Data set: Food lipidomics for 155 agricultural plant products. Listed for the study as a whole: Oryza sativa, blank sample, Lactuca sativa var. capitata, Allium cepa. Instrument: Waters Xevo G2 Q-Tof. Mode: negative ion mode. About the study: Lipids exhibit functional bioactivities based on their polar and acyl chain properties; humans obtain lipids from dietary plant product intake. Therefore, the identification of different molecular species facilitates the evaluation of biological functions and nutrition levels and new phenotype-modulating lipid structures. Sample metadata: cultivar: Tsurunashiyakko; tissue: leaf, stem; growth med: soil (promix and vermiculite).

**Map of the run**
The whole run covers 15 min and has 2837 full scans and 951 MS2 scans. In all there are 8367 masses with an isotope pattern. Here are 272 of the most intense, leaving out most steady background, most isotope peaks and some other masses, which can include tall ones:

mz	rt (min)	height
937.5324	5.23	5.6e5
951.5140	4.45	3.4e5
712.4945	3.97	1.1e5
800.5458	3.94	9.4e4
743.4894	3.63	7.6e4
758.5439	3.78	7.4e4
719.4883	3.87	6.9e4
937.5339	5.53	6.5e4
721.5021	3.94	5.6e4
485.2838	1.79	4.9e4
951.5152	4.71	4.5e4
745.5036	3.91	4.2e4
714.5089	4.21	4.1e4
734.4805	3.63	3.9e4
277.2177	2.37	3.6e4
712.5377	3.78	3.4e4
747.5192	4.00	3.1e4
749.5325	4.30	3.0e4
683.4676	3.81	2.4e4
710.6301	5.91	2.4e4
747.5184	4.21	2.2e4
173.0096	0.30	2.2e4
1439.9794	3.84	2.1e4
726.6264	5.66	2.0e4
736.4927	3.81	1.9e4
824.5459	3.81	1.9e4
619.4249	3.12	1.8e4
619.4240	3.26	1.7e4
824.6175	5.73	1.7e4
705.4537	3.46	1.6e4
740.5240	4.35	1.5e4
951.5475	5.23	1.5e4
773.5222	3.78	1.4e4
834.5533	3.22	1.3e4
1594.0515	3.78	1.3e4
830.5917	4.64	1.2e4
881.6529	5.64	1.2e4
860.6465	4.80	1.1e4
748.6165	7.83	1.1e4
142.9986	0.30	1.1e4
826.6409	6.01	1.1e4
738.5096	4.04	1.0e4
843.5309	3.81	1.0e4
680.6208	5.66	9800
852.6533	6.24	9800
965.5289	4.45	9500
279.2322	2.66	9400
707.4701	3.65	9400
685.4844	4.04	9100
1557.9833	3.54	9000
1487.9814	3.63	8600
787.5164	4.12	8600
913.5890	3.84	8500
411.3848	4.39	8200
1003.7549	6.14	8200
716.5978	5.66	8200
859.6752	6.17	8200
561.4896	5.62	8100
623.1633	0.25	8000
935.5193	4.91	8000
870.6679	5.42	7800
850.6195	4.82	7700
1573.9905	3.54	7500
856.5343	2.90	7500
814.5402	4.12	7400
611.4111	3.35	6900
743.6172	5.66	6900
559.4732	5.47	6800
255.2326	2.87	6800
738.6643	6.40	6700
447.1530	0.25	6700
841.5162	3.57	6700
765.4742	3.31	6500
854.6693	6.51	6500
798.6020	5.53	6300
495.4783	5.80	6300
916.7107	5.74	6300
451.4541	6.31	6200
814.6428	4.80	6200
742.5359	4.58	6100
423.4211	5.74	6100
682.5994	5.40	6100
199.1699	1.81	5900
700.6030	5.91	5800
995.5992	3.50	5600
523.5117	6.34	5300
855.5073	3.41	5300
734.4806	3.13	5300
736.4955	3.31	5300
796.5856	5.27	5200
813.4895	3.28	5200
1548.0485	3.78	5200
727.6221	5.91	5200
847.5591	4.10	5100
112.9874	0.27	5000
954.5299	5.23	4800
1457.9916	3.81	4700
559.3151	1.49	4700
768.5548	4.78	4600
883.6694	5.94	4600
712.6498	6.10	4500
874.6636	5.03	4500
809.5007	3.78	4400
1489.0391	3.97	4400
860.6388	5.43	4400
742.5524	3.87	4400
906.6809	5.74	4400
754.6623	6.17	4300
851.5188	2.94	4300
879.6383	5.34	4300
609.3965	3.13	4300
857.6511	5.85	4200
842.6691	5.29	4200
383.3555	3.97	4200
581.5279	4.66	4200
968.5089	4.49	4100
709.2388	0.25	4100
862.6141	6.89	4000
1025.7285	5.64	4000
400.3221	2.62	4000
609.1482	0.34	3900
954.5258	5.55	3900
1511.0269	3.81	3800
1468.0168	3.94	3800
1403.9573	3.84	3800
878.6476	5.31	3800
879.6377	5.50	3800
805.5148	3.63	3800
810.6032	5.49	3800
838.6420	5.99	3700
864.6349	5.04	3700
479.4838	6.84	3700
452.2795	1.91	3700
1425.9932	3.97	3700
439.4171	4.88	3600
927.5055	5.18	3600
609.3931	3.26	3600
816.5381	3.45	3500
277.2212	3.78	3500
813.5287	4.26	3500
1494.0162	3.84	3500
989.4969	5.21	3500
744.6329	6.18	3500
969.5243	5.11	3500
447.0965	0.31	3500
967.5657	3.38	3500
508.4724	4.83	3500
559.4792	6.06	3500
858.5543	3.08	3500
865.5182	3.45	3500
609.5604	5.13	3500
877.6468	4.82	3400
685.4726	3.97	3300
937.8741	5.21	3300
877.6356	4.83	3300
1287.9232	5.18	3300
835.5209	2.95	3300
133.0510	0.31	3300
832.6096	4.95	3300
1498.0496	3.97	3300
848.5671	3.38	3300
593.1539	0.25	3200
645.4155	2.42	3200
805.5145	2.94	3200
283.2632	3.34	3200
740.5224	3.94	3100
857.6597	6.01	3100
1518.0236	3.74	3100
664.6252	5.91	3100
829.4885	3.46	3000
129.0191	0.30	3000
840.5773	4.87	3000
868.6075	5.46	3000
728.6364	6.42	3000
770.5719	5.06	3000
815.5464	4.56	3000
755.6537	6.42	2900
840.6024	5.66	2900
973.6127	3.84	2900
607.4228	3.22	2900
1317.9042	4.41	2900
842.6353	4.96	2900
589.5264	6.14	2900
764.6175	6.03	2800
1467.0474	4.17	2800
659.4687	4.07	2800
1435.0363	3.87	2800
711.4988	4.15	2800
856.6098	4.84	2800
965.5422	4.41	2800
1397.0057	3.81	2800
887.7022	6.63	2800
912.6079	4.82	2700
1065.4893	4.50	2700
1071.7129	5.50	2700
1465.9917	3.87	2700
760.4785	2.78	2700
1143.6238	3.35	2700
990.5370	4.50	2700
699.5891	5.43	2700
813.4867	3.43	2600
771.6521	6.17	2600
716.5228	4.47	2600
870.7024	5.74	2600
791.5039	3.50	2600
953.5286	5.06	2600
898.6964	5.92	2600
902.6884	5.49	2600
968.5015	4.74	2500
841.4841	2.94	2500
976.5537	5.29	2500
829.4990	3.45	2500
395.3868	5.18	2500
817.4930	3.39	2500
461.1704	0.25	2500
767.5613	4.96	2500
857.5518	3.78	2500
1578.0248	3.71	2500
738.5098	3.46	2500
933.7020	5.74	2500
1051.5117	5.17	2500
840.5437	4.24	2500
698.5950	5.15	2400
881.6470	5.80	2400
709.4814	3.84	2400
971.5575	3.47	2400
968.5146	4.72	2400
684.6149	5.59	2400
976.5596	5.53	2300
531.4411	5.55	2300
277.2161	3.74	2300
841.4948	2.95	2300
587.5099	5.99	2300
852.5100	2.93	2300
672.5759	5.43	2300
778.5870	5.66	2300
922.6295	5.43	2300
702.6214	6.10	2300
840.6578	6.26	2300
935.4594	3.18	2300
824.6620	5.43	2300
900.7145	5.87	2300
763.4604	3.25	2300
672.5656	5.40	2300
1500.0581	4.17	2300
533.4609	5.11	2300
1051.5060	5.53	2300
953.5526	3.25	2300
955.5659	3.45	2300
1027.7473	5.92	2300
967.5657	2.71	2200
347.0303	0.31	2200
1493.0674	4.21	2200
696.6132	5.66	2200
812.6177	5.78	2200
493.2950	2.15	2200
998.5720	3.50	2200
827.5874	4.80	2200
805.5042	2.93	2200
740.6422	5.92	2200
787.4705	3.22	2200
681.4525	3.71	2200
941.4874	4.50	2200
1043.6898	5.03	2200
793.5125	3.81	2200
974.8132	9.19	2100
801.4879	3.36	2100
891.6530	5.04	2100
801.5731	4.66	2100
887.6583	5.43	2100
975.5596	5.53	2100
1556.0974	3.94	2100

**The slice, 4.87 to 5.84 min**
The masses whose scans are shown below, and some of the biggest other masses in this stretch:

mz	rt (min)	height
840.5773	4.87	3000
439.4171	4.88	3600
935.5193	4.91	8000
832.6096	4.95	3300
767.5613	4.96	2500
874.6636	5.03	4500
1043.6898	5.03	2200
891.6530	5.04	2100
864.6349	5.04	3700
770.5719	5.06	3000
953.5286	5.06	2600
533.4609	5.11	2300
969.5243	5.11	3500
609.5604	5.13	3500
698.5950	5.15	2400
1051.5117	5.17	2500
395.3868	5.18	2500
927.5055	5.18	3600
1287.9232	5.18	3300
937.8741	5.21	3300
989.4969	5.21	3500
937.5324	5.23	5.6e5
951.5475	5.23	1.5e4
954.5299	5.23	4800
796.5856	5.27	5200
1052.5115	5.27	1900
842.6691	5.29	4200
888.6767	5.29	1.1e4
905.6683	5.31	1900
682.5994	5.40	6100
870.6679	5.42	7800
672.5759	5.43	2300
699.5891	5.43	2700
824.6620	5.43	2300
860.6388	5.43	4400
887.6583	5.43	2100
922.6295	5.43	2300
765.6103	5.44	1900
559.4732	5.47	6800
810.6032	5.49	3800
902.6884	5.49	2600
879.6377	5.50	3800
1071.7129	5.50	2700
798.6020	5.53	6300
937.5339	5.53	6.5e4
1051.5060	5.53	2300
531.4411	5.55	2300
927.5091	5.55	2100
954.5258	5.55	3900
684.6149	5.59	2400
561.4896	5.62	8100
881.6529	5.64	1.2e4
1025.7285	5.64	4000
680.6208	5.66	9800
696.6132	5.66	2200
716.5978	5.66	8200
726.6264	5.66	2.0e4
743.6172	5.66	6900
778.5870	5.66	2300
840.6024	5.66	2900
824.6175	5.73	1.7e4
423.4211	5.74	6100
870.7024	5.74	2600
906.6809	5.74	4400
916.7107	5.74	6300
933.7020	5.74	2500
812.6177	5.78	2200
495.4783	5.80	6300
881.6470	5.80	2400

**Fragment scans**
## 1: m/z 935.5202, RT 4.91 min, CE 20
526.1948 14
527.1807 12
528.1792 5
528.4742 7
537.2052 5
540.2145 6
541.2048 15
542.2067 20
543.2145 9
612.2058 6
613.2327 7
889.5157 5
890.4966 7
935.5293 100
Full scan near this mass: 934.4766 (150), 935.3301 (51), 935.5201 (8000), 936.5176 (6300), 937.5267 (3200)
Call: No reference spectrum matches. No confident formula. Losses from the precursor: CH3NO to 890.4966, CH2O2 to 889.5157.

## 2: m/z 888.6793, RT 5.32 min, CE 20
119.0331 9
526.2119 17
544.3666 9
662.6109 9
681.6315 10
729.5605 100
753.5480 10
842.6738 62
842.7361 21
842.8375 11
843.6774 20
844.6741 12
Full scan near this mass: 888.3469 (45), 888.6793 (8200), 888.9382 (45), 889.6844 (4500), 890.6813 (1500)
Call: The ion is C49H94NO12-. This scan alone may not settle the call.

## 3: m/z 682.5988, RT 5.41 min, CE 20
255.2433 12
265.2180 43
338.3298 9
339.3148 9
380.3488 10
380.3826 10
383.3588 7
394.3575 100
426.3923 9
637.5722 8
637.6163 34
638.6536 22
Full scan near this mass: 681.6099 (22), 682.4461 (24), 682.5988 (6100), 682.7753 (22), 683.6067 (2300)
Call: Best ion formula, uncertain: C41H80NO6-. This scan alone may not settle the call.

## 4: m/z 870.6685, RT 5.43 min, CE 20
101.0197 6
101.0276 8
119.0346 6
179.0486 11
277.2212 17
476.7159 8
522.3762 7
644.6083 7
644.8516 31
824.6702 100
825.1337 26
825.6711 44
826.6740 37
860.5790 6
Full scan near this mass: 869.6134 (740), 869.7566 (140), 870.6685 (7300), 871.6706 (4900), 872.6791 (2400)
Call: Best ion formula, uncertain: C49H92NO11-. Confidence 0.76.
Peak assignments: 119.0346 C4H7O4- | 179.0486 C13H7O- | 644.6083 C46H78N- | 824.6702 C48H90NO9- loss of CH2O2 | 826.6740 C48H92NO9- loss of CO2

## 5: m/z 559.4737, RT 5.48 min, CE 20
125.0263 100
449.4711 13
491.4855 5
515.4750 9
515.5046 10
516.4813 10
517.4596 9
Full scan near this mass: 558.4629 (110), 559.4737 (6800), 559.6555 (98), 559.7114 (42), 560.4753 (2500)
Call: The ion is C36H63O4-. This scan alone may not settle the call. Much of the strong signal is not assigned to this ion.

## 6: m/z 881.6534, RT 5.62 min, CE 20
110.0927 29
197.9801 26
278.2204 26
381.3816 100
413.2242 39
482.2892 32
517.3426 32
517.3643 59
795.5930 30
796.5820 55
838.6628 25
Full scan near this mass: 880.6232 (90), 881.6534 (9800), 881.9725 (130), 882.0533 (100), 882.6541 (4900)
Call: Best ion formula, uncertain: C54H89O9-. This scan alone may not settle the call. Confidence 0.77.
Peak assignments: 413.2242 C32H29- | 517.3426 C27H49O9- | 517.3643 C35H49O3- | 795.5930 C53H79O5-

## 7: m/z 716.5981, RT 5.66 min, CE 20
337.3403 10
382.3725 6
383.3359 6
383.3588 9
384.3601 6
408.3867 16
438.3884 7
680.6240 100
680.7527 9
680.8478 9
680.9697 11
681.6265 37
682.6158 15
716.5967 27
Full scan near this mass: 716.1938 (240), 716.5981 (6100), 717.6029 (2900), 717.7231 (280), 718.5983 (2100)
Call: Likely formula C42H83NO5 ([M+Cl]-, ion C42H83ClNO5-). Confidence 0.91.
Peak assignments: 382.3725 C24H48NO2- | 408.3867 C26H50NO2- | 438.3884 C28H53ClN- | 680.6240 C42H82NO5- loss of HCl | 716.5967 C42H83ClNO5- (precursor)

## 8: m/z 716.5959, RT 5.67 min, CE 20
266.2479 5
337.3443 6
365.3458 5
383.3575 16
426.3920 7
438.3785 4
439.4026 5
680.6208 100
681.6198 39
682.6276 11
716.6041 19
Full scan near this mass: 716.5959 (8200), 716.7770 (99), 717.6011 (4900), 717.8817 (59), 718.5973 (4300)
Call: Likely formula C42H83NO5 ([M+Cl]-, ion C42H83ClNO5-). Confidence 0.93.
Peak assignments: 266.2479 C17H32NO- | 365.3458 C24H45O2- | 426.3920 C26H52NO3- | 680.6208 C42H82NO5- loss of HCl | 716.6041 C42H83ClNO5- (precursor)

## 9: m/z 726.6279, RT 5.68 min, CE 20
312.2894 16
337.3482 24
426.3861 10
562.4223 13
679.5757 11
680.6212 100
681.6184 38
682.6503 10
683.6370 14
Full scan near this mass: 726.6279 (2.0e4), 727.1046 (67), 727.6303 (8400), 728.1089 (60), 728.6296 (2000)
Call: Appears at about the same time as scan 7, and the two masses fit one molecule, C42H83NO5, as [M+Cl]- there and [M+HCOO]- here. That would make the ion C43H84NO7-.
Peak assignments: 312.2894 C19H38NO2- | 337.3482 C23H45O- | 680.6212 C42H82NO5- loss of CH2O2

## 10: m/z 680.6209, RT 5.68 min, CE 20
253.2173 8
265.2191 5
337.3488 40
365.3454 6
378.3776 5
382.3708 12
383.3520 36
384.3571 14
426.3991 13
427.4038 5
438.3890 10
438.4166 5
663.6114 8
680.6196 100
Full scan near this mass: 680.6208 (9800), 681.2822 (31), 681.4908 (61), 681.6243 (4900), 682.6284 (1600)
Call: Elutes with scan 7, and together they fit one molecule, C42H83NO5, as [M+Cl]- there and [M-H]- here. That would make the ion C42H82NO5-.
Peak assignments: 253.2173 C16H29O2- | 265.2191 C17H29O2- | 337.3488 C23H45O- | 365.3454 C24H45O2- | 378.3776 C25H48NO- | 382.3708 C24H48NO2- | 383.3520 C24H47O3- | 426.3991 C26H52NO3- | 680.6196 C42H82NO5- (precursor)

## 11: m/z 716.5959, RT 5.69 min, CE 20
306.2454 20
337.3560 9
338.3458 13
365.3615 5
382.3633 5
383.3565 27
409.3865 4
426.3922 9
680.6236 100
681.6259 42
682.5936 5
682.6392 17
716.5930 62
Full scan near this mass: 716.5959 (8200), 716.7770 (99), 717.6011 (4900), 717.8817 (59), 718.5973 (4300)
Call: Likely the lipid Cer 42:1;O4 (C42H83NO5, [M+Cl]-). Another ion of the same compound would help confirm this. Confidence 0.83.
Peak assignments: 306.2454 C19H32NO2- | 338.3458 C22H44NO- | 426.3922 C26H52NO3- | 680.6236 C42H82NO5- loss of HCl | 716.5930 C42H83ClNO5- (precursor)

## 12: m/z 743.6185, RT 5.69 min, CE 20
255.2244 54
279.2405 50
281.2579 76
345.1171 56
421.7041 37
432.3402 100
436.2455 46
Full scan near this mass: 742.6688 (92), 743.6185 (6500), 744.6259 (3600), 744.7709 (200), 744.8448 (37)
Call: Comes out with scan 11, and together they fit one molecule, C42H83NO5, as [M+Cl]- there and [M+NO3]- here. From this scan alone: Best ion formula, uncertain: C47H83O6-. This scan alone may not settle the call. Much of the strong signal is not assigned to this ion.

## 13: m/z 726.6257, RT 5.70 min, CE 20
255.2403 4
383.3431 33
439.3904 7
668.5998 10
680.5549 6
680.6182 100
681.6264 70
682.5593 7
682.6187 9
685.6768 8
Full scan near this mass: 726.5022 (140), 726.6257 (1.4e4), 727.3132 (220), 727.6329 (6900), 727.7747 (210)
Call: Appears at about the same time as scan 11, and together they fit one molecule, C42H83NO5, as [M+Cl]- there and [M+HCOO]- here. The ion is then C43H84NO7-.
Peak assignments: 680.6182 C42H82NO5- loss of CH2O2 | 682.5593 C40H76NO7- loss of C3H8

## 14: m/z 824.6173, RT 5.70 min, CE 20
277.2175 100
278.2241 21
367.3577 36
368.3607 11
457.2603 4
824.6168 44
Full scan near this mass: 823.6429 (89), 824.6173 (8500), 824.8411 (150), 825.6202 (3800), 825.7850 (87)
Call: Level 3: PE 18:3_24:0 | C47H88NO8P | [M-H]-. Double-bond positions are not determined.
Peak assignments: 277.2175 C18H29O2- | 367.3577 C24H47O2- | 824.6168 C47H87NO8P- (precursor)

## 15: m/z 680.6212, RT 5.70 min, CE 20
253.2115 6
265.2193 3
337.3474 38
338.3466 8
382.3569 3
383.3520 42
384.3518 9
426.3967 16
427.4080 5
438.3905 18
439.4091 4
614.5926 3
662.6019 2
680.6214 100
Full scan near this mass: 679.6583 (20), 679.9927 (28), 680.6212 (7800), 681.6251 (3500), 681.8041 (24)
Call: Comes out with scan 11, and together they fit one molecule, C42H83NO5, as [M+Cl]- there and [M-H]- here. The ion is then C42H82NO5-.
Peak assignments: 265.2193 C17H29O2- | 337.3474 C23H45O- | 383.3520 C24H47O3- | 384.3518 C23H46NO3- | 426.3967 C26H52NO3- | 614.5926 C41H76NO2- | 680.6214 C42H82NO5- (precursor)

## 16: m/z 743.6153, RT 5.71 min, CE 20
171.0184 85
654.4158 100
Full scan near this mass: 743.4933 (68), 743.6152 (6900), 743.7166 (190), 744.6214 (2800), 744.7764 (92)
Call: Comes out with scan 11, and together they fit one molecule, C42H83NO5, as [M+Cl]- there and [M+NO3]- here. From this scan alone: Best ion formula, uncertain: C47H83O6-. This scan alone may not settle the call. Much of the strong signal is not assigned to this ion.

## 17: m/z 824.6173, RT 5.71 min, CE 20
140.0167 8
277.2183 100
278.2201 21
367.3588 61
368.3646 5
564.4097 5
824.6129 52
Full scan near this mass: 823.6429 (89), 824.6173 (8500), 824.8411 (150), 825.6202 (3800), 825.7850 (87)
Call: Likely formula C47H88NO8P ([M-H]-, ion C47H87NO8P-). Confidence 1.00.
Peak assignments: 277.2183 C18H29O2- | 367.3588 C24H47O2- | 824.6129 C47H87NO8P- (precursor)

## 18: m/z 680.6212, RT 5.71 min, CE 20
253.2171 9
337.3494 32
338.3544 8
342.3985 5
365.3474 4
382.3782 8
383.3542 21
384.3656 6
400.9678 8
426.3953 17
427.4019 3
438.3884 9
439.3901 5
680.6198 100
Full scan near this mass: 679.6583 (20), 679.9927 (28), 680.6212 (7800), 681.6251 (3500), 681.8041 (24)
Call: Elutes with scan 11, and together they fit one molecule, C42H83NO5, as [M+Cl]- there and [M-H]- here. So this ion is probably C42H82NO5-.
Peak assignments: 253.2171 C16H29O2- | 337.3494 C23H45O- | 383.3542 C24H47O3- | 426.3953 C26H52NO3- | 680.6198 C42H82NO5- (precursor)

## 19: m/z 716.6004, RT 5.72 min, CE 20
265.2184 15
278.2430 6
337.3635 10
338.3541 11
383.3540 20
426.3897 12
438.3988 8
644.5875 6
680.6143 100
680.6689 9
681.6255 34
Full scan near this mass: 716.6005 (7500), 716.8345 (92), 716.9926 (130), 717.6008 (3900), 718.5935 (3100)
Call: Likely formula C42H83NO5 ([M+Cl]-, ion C42H83ClNO5-). Confidence 0.90.
Peak assignments: 265.2184 C17H29O2- | 383.3540 C24H47O3- | 426.3897 C27H53ClN- | 680.6143 C42H82NO5- loss of HCl

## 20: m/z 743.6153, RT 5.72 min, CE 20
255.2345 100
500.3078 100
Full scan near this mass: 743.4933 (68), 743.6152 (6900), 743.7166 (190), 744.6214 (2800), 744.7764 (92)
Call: Appears at about the same time as scan 11, and together they fit one molecule, C42H83NO5, as [M+Cl]- there and [M+NO3]- here. Without that clue: Best ion formula, uncertain: C47H83O6-. This scan alone may not settle the call. Confidence 0.75.
Chance of each structure for C46H82O4 [M+HCOO]-: C=C(C)C(O)CCC(C)(O)C1CCC2(C)C1CCC1C3(C)CCC(OC(=O)CCCCCCCCCCCCCCC)C(C)(C)C3CCC12C, p=7% | CCCCCCCCCCCCCCCC(=O)OC1CCC2(C)C(CCC3(C)C2CCC2C4C(C(C)(C)O)CCC4(C)C(O)CC23C)C1(C)C, p=3% | something else, p=90%
Peak assignments: 255.2345 C16H31O2-

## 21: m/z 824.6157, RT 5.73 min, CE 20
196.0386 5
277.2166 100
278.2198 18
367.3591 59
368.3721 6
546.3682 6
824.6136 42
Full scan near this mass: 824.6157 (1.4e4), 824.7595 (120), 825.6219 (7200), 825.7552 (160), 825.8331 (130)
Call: PE 18:3_24:0, C47H88NO8P, [M-H]-; phosphatidylethanolamine by its class-specific fragments.
Peak assignments: 277.2166 C18H29O2- | 367.3591 C24H47O2- | 824.6136 C47H87NO8P- (precursor)

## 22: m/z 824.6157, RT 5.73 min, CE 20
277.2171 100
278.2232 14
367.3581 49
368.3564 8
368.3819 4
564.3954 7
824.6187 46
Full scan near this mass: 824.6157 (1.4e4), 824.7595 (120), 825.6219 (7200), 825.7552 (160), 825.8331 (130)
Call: Likely formula C47H88NO8P ([M-H]-, ion C47H87NO8P-). Confidence 1.00.
Peak assignments: 277.2171 C18H29O2- | 367.3581 C24H47O2- | 368.3564 C23H46NO2- | 824.6187 C47H87NO8P- (precursor)

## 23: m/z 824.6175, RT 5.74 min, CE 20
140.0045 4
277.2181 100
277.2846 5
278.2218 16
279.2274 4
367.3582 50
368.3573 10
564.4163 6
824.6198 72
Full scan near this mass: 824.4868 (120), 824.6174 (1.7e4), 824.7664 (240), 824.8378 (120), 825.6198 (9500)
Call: Likely formula C47H88NO8P ([M-H]-, ion C47H87NO8P-). Confidence 1.00.
Peak assignments: 277.2181 C18H29O2- | 367.3582 C24H47O2- | 564.4163 C33H59NO4P- | 824.6198 C47H87NO8P- (precursor)

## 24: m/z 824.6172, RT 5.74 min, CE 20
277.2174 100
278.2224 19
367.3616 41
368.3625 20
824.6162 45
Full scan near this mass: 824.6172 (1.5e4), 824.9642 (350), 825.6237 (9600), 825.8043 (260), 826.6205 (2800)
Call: Likely formula C47H88NO8P ([M-H]-, ion C47H87NO8P-). Confidence 1.00. Class: Glycerophospholipids.
Peak assignments: 277.2174 C18H29O2- | 367.3616 C24H47O2- | 824.6162 C47H87NO8P- (precursor)

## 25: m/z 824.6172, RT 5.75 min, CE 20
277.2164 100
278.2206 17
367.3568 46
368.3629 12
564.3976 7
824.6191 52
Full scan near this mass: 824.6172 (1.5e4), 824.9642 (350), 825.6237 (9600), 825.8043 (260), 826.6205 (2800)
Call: Likely formula C47H88NO8P ([M-H]-, ion C47H87NO8P-). Confidence 1.00. Class: Glycerophospholipids.
Peak assignments: 277.2164 C18H29O2- | 367.3568 C24H47O2- | 824.6191 C47H87NO8P- (precursor)

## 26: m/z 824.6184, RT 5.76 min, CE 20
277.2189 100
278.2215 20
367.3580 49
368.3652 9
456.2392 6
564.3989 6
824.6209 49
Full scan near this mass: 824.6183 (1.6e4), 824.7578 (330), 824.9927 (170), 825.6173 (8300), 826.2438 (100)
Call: phosphatidylethanolamine; PE 18:3_24:0; C47H88NO8P; [M-H]-. Chain lengths come from the fragments; sn-positions and double-bond positions are open.
Peak assignments: 277.2189 C18H29O2- | 367.3580 C24H47O2- | 564.3989 C29H59NO7P- | 824.6209 C47H87NO8P- (precursor)

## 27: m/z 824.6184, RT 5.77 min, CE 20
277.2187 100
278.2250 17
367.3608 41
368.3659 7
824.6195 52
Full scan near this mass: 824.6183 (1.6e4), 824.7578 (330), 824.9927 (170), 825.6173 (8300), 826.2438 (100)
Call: Level 3: PE 18:3_24:0 | C47H88NO8P | [M-H]-.
Peak assignments: 277.2187 C18H29O2- | 367.3608 C24H47O2- | 824.6195 C47H87NO8P- (precursor)

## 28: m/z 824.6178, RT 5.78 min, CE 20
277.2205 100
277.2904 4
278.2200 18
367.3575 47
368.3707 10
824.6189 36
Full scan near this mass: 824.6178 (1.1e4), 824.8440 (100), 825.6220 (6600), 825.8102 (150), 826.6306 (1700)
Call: Level 3: PE 18:3_24:0 | C47H88NO8P | [M-H]-.
Peak assignments: 277.2904 C20H37- | 367.3575 C24H47O2- | 824.6189 C47H87NO8P- (precursor)

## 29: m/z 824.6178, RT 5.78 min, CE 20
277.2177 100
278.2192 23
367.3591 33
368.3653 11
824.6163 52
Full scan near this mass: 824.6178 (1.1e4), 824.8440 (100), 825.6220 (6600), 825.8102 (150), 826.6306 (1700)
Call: Likely formula C47H88NO8P ([M-H]-, ion C47H87NO8P-). Confidence 1.00.
Peak assignments: 277.2177 C18H29O2- | 367.3591 C24H47O2- | 824.6163 C47H87NO8P- (precursor)

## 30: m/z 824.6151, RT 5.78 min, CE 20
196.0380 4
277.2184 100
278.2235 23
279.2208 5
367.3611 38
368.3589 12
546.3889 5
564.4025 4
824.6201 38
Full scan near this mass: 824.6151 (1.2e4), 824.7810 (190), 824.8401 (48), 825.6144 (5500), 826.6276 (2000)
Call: PE 18:3_24:0, C47H88NO8P, [M-H]-; phosphatidylethanolamine by its class-specific fragments. Double-bond positions are not determined.
Peak assignments: 196.0380 C5H11NO5P- | 277.2184 C18H29O2- | 367.3611 C24H47O2- | 546.3889 C29H57NO6P- | 564.4025 C29H59NO7P- | 824.6201 C47H87NO8P- (precursor)

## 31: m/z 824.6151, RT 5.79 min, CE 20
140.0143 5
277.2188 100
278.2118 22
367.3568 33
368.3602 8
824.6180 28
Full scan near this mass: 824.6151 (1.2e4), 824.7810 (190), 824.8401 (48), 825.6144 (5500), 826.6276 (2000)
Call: Likely formula C47H88NO8P ([M-H]-, ion C47H87NO8P-). Confidence 0.97. Class: Glycerophospholipids.
Peak assignments: 277.2188 C18H29O2- | 278.2118 C17H28NO2- | 367.3568 C24H47O2- | 824.6180 C47H87NO8P- (precursor)

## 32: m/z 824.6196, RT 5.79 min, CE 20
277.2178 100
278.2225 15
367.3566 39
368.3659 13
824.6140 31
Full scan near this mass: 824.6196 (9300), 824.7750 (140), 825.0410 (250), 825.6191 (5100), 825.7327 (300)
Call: Lipid: PE 18:3_24:0 (C47H88NO8P, [M-H]-).
Peak assignments: 277.2178 C18H29O2- | 367.3566 C24H47O2- | 824.6140 C47H87NO8P- (precursor)

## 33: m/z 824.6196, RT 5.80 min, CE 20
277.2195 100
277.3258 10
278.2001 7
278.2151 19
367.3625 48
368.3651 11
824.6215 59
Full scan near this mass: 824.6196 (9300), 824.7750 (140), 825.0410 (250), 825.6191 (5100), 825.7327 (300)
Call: Likely formula C47H88NO8P ([M-H]-, ion C47H87NO8P-). Confidence 0.99.
Peak assignments: 277.2195 C18H29O2- | 278.2151 C17H28NO2- | 824.6215 C47H87NO8P- (precursor)

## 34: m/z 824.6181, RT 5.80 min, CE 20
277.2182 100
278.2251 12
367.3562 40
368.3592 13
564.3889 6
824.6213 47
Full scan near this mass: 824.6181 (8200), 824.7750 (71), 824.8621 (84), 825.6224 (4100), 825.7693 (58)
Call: [M-H]- of PE 18:3_24:0, C47H88NO8P (rule-based lipid annotation). Chain lengths come from the fragments; sn-positions and double-bond positions are open.
Peak assignments: 277.2182 C18H29O2- | 367.3562 C24H47O2- | 824.6213 C47H87NO8P- (precursor)

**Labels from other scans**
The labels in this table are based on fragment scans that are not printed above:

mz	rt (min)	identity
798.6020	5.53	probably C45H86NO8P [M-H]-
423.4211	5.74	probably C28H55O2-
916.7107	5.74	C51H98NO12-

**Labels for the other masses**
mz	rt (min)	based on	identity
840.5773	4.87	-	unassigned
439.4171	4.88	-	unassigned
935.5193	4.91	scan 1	unassigned
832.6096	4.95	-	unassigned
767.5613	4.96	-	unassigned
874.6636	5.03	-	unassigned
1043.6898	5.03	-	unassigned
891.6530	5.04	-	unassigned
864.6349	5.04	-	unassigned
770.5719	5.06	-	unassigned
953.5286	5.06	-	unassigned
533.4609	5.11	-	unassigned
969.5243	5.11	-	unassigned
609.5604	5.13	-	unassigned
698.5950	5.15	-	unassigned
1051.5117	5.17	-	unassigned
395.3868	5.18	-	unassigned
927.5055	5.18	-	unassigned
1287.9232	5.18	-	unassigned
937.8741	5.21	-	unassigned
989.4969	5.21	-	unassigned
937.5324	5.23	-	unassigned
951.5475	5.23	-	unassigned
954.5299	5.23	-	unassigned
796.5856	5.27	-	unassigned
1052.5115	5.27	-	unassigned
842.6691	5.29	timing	probably [M-H]- of the molecule that gives 888.6767 (C48H93NO10)
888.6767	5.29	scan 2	probably C49H94NO12-, which with 842.6691 and 905.6683 fits [M+HCOO]- of C48H93NO10
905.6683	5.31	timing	probably [M+NO3]- of the molecule that gives 888.6767 (C48H93NO10)
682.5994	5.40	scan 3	tentatively C41H80NO6-, which with 672.5759 and 699.5891 fits [M+HCOO]- of C40H79NO4
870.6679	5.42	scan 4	tentatively C49H92NO11-, which with 824.6620, 860.6388 and 887.6583 fits [M+HCOO]- of C48H91NO9
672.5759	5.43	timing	probably [M+Cl]- of the molecule that gives 682.5994 (tentatively C40H79NO4)
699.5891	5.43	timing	probably [M+NO3]- of the molecule that gives 682.5994 (tentatively C40H79NO4)
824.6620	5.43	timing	probably [M-H]- of the molecule that gives 870.6679 (tentatively C48H91NO9)
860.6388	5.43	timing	probably [M+Cl]- of the molecule that gives 870.6679 (tentatively C48H91NO9)
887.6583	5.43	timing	probably [M+NO3]- of the molecule that gives 870.6679 (tentatively C48H91NO9)
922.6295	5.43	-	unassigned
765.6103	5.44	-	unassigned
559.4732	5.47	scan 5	probably C36H63O4- (the spectrum may be mixed)
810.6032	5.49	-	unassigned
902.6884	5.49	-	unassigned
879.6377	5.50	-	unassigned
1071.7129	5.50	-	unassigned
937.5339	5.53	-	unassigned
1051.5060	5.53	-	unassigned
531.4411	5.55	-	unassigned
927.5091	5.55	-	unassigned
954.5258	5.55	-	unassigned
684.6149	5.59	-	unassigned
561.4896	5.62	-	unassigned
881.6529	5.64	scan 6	tentatively C54H89O9-
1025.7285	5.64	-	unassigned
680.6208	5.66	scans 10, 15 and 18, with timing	probably [M-H]- of the molecule that gives 716.5978 (likely Cer 42:1;O4)
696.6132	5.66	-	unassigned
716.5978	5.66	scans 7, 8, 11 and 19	likely Cer 42:1;O4, C42H83NO5 [M+Cl]-
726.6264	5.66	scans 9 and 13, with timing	probably [M+HCOO]- of the molecule that gives 716.5978 (likely Cer 42:1;O4)
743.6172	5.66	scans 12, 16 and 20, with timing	tentatively C47H83O6- (the spectrum may be mixed), though it may just be [M+NO3]- of the molecule that gives 716.5978 (likely Cer 42:1;O4)
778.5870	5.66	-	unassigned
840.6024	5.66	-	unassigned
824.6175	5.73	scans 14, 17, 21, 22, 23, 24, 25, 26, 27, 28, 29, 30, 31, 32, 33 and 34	PE 18:3_24:0, C47H88NO8P [M-H]-
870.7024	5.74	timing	probably [M-H]- of the molecule that gives 916.7107 (C50H97NO10)
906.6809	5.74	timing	probably [M+Cl]- of the molecule that gives 916.7107 (C50H97NO10)
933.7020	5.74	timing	probably [M+NO3]- of the molecule that gives 916.7107 (C50H97NO10)
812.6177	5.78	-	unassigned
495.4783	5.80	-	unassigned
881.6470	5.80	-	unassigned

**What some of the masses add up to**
- At 5.29 min, 3 masses probably come from one molecule, C48H93NO10: 888.6767 [M+HCOO]-, 842.6691 [M-H]- and 905.6683 [M+NO3]-.
- At 5.40 min, 3 masses probably come from one molecule, C40H79NO4: 682.5994 [M+HCOO]-, 672.5759 [M+Cl]- and 699.5891 [M+NO3]-.
- At 5.42 min, 4 masses probably come from one molecule, C48H91NO9: 870.6679 [M+HCOO]-, 824.6620 [M-H]-, 860.6388 [M+Cl]- and 887.6583 [M+NO3]-.
- At 5.66 min, 3 masses probably come from one molecule, likely Cer 42:1;O4 (C42H83NO5): 716.5978 [M+Cl]-, 680.6208 [M-H]- and 726.6264 [M+HCOO]-.
- At 5.74 min, 4 masses probably come from one molecule, C50H97NO10: 916.7107 [M+HCOO]-, 870.7024 [M-H]-, 906.6809 [M+Cl]- and 933.7020 [M+NO3]-.